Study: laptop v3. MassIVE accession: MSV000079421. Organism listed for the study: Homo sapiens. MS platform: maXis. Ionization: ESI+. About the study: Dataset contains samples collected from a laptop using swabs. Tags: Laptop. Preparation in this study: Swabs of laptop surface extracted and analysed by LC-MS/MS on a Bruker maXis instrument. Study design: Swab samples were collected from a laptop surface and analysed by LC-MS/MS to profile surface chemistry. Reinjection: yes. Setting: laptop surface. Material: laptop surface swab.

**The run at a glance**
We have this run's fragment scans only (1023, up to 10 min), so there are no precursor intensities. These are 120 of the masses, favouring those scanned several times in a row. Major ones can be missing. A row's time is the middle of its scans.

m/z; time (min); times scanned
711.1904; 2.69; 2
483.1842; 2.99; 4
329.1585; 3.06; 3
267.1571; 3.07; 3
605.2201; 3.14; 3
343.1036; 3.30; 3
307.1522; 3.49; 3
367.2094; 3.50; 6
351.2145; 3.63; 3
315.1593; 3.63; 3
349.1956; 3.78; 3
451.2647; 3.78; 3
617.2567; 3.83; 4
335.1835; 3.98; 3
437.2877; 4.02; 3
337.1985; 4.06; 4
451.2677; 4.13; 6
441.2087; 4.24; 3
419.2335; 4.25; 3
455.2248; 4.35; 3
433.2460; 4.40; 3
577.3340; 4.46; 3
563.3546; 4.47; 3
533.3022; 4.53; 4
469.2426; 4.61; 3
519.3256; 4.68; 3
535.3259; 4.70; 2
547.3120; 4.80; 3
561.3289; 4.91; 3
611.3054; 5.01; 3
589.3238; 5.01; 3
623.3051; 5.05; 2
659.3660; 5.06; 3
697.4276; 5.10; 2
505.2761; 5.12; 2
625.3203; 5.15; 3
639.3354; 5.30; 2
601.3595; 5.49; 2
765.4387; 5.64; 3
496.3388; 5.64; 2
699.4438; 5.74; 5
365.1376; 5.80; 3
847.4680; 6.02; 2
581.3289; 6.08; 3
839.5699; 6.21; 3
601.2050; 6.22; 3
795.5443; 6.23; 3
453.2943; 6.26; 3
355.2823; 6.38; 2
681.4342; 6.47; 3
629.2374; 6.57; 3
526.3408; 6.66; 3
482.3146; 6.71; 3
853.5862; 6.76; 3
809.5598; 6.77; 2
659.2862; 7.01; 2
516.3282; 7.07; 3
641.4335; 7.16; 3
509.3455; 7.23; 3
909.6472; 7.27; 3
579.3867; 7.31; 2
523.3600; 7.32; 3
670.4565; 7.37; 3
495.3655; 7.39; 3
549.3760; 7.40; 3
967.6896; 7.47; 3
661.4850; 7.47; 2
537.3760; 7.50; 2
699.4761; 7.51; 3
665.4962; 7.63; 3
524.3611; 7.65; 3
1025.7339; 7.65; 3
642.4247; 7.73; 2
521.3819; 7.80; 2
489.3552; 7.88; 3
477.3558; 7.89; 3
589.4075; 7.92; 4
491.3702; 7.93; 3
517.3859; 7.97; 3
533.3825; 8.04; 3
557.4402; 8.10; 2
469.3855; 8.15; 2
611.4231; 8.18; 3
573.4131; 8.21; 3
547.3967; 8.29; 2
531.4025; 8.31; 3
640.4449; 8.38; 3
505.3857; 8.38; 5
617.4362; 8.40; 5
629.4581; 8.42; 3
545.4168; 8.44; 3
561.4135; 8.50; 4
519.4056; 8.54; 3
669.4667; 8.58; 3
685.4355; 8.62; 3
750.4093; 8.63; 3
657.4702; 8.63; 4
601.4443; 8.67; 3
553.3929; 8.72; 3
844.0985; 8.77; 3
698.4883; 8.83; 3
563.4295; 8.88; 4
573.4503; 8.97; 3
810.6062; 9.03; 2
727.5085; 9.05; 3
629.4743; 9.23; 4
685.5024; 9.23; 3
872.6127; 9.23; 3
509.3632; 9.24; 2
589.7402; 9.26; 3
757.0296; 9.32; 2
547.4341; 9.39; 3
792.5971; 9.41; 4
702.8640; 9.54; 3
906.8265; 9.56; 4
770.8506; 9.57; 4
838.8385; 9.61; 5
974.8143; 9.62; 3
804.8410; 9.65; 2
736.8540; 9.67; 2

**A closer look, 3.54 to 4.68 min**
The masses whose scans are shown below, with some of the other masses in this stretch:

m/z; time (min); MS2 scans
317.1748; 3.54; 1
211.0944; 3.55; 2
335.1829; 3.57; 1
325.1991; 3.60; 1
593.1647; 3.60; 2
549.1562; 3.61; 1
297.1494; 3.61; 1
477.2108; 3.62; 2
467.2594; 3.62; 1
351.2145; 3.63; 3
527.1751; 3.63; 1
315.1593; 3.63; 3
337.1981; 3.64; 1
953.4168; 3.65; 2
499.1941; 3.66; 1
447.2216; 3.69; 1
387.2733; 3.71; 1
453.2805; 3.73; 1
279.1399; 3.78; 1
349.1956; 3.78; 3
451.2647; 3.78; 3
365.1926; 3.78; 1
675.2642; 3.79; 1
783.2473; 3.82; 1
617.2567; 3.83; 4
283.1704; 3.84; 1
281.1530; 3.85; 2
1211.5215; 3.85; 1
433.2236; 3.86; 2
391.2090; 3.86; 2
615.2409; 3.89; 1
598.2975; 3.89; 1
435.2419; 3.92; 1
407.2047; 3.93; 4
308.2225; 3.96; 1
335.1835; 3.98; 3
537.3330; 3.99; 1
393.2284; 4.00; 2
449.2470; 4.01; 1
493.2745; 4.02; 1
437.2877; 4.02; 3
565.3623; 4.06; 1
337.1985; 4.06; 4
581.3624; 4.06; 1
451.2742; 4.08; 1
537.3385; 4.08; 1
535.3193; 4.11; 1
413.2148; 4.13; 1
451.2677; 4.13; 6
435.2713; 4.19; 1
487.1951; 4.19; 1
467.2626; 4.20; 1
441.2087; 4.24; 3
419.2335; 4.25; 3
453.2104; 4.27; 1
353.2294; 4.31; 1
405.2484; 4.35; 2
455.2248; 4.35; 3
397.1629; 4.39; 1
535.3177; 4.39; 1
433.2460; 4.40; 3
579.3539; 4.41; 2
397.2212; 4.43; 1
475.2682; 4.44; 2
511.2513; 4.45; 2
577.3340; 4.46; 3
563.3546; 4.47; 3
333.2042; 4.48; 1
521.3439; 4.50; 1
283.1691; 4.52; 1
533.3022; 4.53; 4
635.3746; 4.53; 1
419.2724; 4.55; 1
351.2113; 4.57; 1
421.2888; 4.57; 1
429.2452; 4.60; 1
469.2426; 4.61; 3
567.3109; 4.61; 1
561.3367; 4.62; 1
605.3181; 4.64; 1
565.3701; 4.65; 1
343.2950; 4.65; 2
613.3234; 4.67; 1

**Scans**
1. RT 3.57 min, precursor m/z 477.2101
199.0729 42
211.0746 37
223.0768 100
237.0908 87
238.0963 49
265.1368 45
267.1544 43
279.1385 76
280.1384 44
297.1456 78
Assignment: Composition C25H33O9+; not identified further. A better scan would help confirm this.

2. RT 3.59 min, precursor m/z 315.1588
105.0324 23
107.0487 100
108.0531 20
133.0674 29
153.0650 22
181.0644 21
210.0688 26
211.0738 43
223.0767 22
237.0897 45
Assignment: Ion C19H23O4+, likely [M+H]+ of C19H22O4; structure open.

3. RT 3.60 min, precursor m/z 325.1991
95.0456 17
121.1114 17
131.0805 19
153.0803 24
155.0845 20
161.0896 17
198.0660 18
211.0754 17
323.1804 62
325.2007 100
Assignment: Small ions: 131.0805 C5H11N2O2+.

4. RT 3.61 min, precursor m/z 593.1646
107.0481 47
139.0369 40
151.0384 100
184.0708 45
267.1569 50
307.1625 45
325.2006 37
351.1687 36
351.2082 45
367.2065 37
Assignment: No confident match or formula.

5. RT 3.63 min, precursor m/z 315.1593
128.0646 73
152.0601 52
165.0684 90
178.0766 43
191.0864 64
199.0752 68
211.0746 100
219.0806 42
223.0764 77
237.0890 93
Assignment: Ion C19H23O4+, likely [M+H]+ of C19H22O4; structure open.

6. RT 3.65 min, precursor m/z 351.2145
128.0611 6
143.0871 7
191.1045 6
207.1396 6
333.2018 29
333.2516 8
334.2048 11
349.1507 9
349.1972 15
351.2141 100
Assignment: Unknown.

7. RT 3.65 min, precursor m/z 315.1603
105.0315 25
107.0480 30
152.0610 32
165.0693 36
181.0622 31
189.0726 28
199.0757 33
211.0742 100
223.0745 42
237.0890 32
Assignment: Composition C19H23O4+; not identified further. A better scan would help confirm this.

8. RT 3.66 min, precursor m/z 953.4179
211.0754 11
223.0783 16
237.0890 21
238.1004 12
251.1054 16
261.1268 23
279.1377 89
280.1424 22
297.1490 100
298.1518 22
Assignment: Best ion formula, uncertain: C50H65O18+. Confidence 0.88.
Peak formulas, by exact mass:
- 211.0754 C14H11O2+
- 251.1054 C17H15O2+
- 261.1268 C19H17O+
- 279.1377 C19H19O2+
- 297.1490 C19H21O3+
Chance of each structure for C25H32O9 [2M+H]+:
- 24% OCC1OC(OC2CCc3ccc(O)c(c3)-c3cc(ccc3O)CCC(O)C2)C(O)C(O)C1O
- 76% something else

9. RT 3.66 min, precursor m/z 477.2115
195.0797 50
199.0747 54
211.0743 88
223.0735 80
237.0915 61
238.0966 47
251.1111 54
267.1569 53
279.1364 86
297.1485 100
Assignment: Best ion formula, uncertain: C25H33O9+. Confidence 0.85.
Peak formulas, by exact mass:
- 195.0797 C14H11O+
- 199.0747 C13H11O2+
- 211.0743 C14H11O2+
- 237.0915 C16H13O2+
- 251.1111 C10H19O7+
- 279.1364 C19H19O2+ (loss of C6H14O7)
- 297.1485 C19H21O3+ (loss of C6H12O6)

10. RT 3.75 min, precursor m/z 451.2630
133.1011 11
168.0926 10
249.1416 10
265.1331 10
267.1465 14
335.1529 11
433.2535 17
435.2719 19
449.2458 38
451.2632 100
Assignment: Mass differences fit H2O to 433.2535. Small ions: 133.1011 C10H13+.

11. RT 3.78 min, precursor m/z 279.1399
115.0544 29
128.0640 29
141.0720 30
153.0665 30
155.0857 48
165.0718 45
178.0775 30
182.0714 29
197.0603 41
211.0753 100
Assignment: Best ion formula, uncertain: C19H19O2+. A better scan would help confirm this. Much of the strong signal is not assigned to this ion.

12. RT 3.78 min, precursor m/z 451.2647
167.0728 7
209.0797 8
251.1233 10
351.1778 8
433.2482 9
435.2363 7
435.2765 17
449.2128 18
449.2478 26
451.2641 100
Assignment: No annotation.

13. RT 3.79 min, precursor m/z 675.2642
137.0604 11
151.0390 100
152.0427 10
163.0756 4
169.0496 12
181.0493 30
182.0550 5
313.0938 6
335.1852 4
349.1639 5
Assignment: Tentatively COc1cc(CC(CO)C(CO)Cc2ccc(OC3OC(COC(=O)c4ccc(O)c(OC)c4)C(O)C(O)C3O)c(OC)c2)ccc1O or a related isomer (C34H42O14, [M+H]+). Confidence 0.52.
Peak formulas, by exact mass:
- 137.0604 C8H9O2+
- 151.0390 C8H7O3+
- 163.0756 C10H11O2+
- 169.0496 C8H9O4+
- 181.0493 C9H9O4+
- 335.1852 C19H27O5+
- 349.1639 C19H25O6+
Chance of each structure for C34H42O14 [M+H]+:
- 41% COc1cc(CC(CO)C(CO)Cc2ccc(OC3OC(COC(=O)c4ccc(O)c(OC)c4)C(O)C(O)C3O)c(OC)c2)ccc1O
- 59% something else

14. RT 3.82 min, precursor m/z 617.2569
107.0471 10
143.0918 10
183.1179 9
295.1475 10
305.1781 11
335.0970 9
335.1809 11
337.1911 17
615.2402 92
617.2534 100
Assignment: Best ion formula, uncertain: C30H42NaO12+. A better scan would help confirm this.

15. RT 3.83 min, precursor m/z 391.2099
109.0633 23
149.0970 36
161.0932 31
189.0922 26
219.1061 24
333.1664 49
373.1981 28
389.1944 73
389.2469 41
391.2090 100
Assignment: Best ion formula, uncertain: C20H32NaO6+. A better scan would help confirm this.

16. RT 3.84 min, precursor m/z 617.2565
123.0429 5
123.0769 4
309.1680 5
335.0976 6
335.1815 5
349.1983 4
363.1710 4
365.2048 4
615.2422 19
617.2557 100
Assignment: Best ion formula, uncertain: C30H42NaO12+.

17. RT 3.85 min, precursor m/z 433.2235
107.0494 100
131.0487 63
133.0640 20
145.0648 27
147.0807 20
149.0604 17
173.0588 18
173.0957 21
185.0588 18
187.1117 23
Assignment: Composition C24H33O7+; not identified further. Confidence 0.99.
Peak formulas, by exact mass:
- 107.0494 C7H7O+
- 131.0487 C9H7O+
- 133.0640 C9H9O+
- 145.0648 C10H9O+
- 147.0807 C10H11O+
- 149.0604 C9H9O2+
- 173.0588 C11H9O2+
- 173.0957 C12H13O+
- 185.0588 C12H9O2+
- 187.1117 C13H15O+

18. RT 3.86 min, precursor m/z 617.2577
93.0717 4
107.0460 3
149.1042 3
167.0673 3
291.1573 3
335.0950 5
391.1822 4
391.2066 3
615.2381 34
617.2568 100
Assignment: Best ion formula, uncertain: C30H42NaO12+. A better scan would help confirm this.

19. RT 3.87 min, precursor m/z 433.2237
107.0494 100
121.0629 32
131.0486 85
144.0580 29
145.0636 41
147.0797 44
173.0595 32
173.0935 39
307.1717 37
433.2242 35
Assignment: Composition C24H33O7+; not identified further. A better scan would help confirm this. Confidence 0.92.
Peak formulas, by exact mass:
- 107.0494 C7H7O+
- 131.0486 C9H7O+
- 144.0580 C10H8O+•
- 147.0797 C10H11O+
- 173.0595 C11H9O2+
- 433.2242 precursor

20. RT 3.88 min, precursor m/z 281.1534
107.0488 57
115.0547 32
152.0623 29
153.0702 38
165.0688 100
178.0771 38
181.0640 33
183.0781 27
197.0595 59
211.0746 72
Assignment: Ion C19H21O2+, likely [M+H]+ of C19H20O2; structure open. Confidence 0.75.
Peak formulas, by exact mass:
- 107.0488 C7H7O+ (loss of C12H14O)
- 115.0547 C9H7+ (loss of C10H14O2)
- 152.0623 C12H8+•
- 153.0702 C12H9+ (loss of C7H12O2)
- 165.0688 C13H9+ (loss of C6H12O2)
- 178.0771 C14H10+•
- 181.0640 C13H9O+ (loss of C6H12O)
- 197.0595 C13H9O2+ (loss of C6H12)
- 211.0746 C14H11O2+ (loss of C5H10)
Chance of each structure for C19H20O2 [M+H]+:
- 15% Oc1ccc2cc1Oc1ccc(cc1)CCCC=CCC2
- 3% 4-O-Methylhonokiol, C=CCc1ccc(O)c(-c2ccc(OC)c(CC=C)c2)c1
- 82% something else

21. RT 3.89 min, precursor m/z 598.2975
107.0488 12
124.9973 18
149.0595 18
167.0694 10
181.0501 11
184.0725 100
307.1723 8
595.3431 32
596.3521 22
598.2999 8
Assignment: Not annotated.

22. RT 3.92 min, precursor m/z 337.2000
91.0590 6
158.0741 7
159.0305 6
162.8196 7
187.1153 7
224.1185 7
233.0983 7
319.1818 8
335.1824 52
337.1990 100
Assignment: Unassigned.

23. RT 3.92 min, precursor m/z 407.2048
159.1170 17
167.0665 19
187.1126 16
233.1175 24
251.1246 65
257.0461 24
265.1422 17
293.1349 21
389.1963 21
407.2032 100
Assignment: Best ion formula, uncertain: C20H32NaO7+. This spectrum alone may not be enough to confirm it. Confidence 0.52.
Peak formulas, by exact mass:
- 159.1170 C12H15+
- 187.1126 C13H15O+
- 233.1175 C14H17O3+
- 251.1246 C12H20NaO4+ (loss of C8H12O3)
- 293.1349 C14H22NaO5+ (loss of C6H10O2)
- 407.2032 precursor

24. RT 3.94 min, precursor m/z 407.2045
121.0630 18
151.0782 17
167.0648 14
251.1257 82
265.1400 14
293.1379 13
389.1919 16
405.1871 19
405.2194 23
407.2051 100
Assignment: Best ion formula, uncertain: C20H32NaO7+. This spectrum alone may not be enough to confirm it. Confidence 0.63.
Peak formulas, by exact mass:
- 121.0630 C6H10NaO+
- 251.1257 C12H20NaO4+ (loss of C8H12O3)
- 265.1400 C13H22NaO4+ (loss of C7H10O3)
- 293.1379 C16H21O5+
- 389.1919 C20H30NaO6+ (loss of H2O)
- 407.2051 precursor

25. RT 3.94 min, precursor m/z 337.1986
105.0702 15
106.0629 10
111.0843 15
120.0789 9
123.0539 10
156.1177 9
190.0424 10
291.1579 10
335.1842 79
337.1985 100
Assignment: Mass differences fit C2H6O to 291.1579. Small ions: 105.0702 C8H9+.

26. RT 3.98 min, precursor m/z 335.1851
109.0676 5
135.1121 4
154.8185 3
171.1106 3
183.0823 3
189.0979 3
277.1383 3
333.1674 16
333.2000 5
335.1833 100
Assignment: Best ion formula, uncertain: C19H27O5+. This spectrum alone may not be enough to confirm it.

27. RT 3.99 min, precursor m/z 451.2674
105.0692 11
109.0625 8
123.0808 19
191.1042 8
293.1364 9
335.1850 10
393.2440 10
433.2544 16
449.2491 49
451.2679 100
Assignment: Small ions: 123.0808 C8H11O+, 105.0692 C8H9+.

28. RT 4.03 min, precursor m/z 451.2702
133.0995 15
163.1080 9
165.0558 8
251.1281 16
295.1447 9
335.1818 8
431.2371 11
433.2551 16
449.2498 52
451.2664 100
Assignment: No annotation.

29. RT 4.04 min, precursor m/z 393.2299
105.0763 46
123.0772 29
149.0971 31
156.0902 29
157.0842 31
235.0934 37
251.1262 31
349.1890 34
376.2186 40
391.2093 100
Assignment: Not annotated.

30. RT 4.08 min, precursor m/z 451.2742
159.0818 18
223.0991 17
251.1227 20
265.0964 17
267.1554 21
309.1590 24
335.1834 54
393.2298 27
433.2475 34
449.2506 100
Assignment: No annotation.

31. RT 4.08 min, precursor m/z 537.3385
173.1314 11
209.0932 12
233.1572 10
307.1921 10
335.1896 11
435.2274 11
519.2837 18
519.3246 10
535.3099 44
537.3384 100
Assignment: Not annotated.

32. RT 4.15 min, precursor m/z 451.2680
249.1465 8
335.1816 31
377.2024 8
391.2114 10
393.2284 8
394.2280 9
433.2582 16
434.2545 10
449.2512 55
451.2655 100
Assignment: Mass differences fit H2O to 433.2582.

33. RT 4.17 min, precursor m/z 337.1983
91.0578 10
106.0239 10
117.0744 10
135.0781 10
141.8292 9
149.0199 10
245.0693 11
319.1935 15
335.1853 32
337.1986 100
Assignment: Unknown.

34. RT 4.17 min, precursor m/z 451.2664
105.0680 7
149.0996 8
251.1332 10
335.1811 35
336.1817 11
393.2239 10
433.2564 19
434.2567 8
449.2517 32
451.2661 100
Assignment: Mass differences fit H2O to 433.2564.

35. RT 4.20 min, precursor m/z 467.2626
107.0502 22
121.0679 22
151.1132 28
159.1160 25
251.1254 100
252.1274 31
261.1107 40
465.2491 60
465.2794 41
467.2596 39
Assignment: Small ions: 159.1160 C12H15+.

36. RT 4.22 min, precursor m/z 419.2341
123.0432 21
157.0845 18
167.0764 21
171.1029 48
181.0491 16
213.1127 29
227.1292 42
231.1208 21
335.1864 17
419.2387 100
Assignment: Not annotated.

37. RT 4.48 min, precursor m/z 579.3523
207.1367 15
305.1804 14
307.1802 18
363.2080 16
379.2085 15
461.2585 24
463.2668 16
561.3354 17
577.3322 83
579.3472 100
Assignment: No confident match or formula.

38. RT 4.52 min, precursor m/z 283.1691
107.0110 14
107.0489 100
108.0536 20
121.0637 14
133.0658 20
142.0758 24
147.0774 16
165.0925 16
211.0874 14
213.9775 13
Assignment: Composition C19H23O2+; not identified further. Much of the strong signal is not assigned to this ion.

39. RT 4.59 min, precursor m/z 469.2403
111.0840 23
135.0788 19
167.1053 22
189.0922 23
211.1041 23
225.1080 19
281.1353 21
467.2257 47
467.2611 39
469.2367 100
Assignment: Best ion formula, uncertain: C25H35F2O6+.

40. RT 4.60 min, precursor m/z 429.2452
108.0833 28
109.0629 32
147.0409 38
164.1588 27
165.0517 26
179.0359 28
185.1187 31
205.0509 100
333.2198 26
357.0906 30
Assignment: No confident match or formula.

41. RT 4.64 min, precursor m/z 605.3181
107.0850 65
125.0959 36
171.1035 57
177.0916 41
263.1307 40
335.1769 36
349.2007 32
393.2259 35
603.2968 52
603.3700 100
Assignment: Small ions: 107.0850 C8H11+.

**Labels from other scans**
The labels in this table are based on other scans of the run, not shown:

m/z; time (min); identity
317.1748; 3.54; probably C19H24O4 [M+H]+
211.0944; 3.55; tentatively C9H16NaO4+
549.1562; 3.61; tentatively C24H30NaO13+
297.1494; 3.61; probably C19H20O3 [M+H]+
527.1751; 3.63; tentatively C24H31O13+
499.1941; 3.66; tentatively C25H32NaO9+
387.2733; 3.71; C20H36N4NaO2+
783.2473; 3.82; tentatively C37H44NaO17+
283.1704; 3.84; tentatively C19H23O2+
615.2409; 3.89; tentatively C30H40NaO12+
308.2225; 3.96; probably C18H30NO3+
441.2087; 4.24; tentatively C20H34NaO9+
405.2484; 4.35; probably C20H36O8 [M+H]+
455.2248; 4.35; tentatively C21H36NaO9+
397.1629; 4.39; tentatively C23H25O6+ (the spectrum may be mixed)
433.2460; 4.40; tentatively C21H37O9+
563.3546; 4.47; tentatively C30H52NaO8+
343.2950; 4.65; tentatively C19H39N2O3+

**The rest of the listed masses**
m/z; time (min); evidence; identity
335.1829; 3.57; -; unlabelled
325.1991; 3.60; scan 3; unlabelled
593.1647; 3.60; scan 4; unlabelled
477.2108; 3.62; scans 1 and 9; probably C25H33O9+
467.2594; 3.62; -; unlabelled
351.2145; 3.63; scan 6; unlabelled
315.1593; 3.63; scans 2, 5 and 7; probably C19H22O4 [M+H]+
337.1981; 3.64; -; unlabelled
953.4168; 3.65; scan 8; tentatively C50H65O18+
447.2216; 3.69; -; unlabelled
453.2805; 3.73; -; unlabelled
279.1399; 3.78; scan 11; tentatively C19H19O2+ (the spectrum may be mixed)
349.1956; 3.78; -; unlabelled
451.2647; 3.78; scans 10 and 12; unlabelled
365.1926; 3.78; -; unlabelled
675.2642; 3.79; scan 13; tentatively COc1cc(CC(CO)C(CO)Cc2ccc(OC3OC(COC(=O)c4ccc(O)c(OC)c4)C(O)C(O)C3O)c(OC)c2)ccc1O or an isomer, C34H42O14 [M+H]+
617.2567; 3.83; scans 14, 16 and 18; tentatively C30H42NaO12+
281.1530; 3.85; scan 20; probably C19H20O2 [M+H]+
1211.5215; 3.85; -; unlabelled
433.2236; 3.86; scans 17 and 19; C24H33O7+
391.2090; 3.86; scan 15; tentatively C20H32NaO6+
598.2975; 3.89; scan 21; unlabelled
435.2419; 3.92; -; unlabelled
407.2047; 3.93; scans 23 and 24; tentatively C20H32NaO7+
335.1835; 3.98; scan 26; tentatively C19H27O5+
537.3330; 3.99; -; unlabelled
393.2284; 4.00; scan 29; unlabelled
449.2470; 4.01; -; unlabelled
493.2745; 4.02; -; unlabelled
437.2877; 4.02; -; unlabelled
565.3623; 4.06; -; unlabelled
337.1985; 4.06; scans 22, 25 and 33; unlabelled
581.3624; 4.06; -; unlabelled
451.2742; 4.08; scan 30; unlabelled
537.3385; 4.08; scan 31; unlabelled
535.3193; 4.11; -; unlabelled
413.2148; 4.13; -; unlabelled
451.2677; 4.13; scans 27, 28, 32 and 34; unlabelled
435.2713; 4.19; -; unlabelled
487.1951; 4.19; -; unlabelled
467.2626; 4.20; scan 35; unlabelled
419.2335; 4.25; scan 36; unlabelled
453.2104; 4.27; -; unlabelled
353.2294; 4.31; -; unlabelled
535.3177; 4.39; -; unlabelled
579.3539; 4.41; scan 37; unlabelled
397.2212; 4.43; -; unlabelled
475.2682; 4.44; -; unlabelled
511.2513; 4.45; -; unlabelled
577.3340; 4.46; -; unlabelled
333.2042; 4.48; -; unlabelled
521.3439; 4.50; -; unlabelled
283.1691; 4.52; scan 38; probably C19H23O2+ (the spectrum may be mixed)
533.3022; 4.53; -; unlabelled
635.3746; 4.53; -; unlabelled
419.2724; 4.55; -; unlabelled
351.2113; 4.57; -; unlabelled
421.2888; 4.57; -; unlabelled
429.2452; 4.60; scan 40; unlabelled
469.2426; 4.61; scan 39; tentatively C25H35F2O6+
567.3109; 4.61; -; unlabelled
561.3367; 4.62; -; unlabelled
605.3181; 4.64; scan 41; unlabelled
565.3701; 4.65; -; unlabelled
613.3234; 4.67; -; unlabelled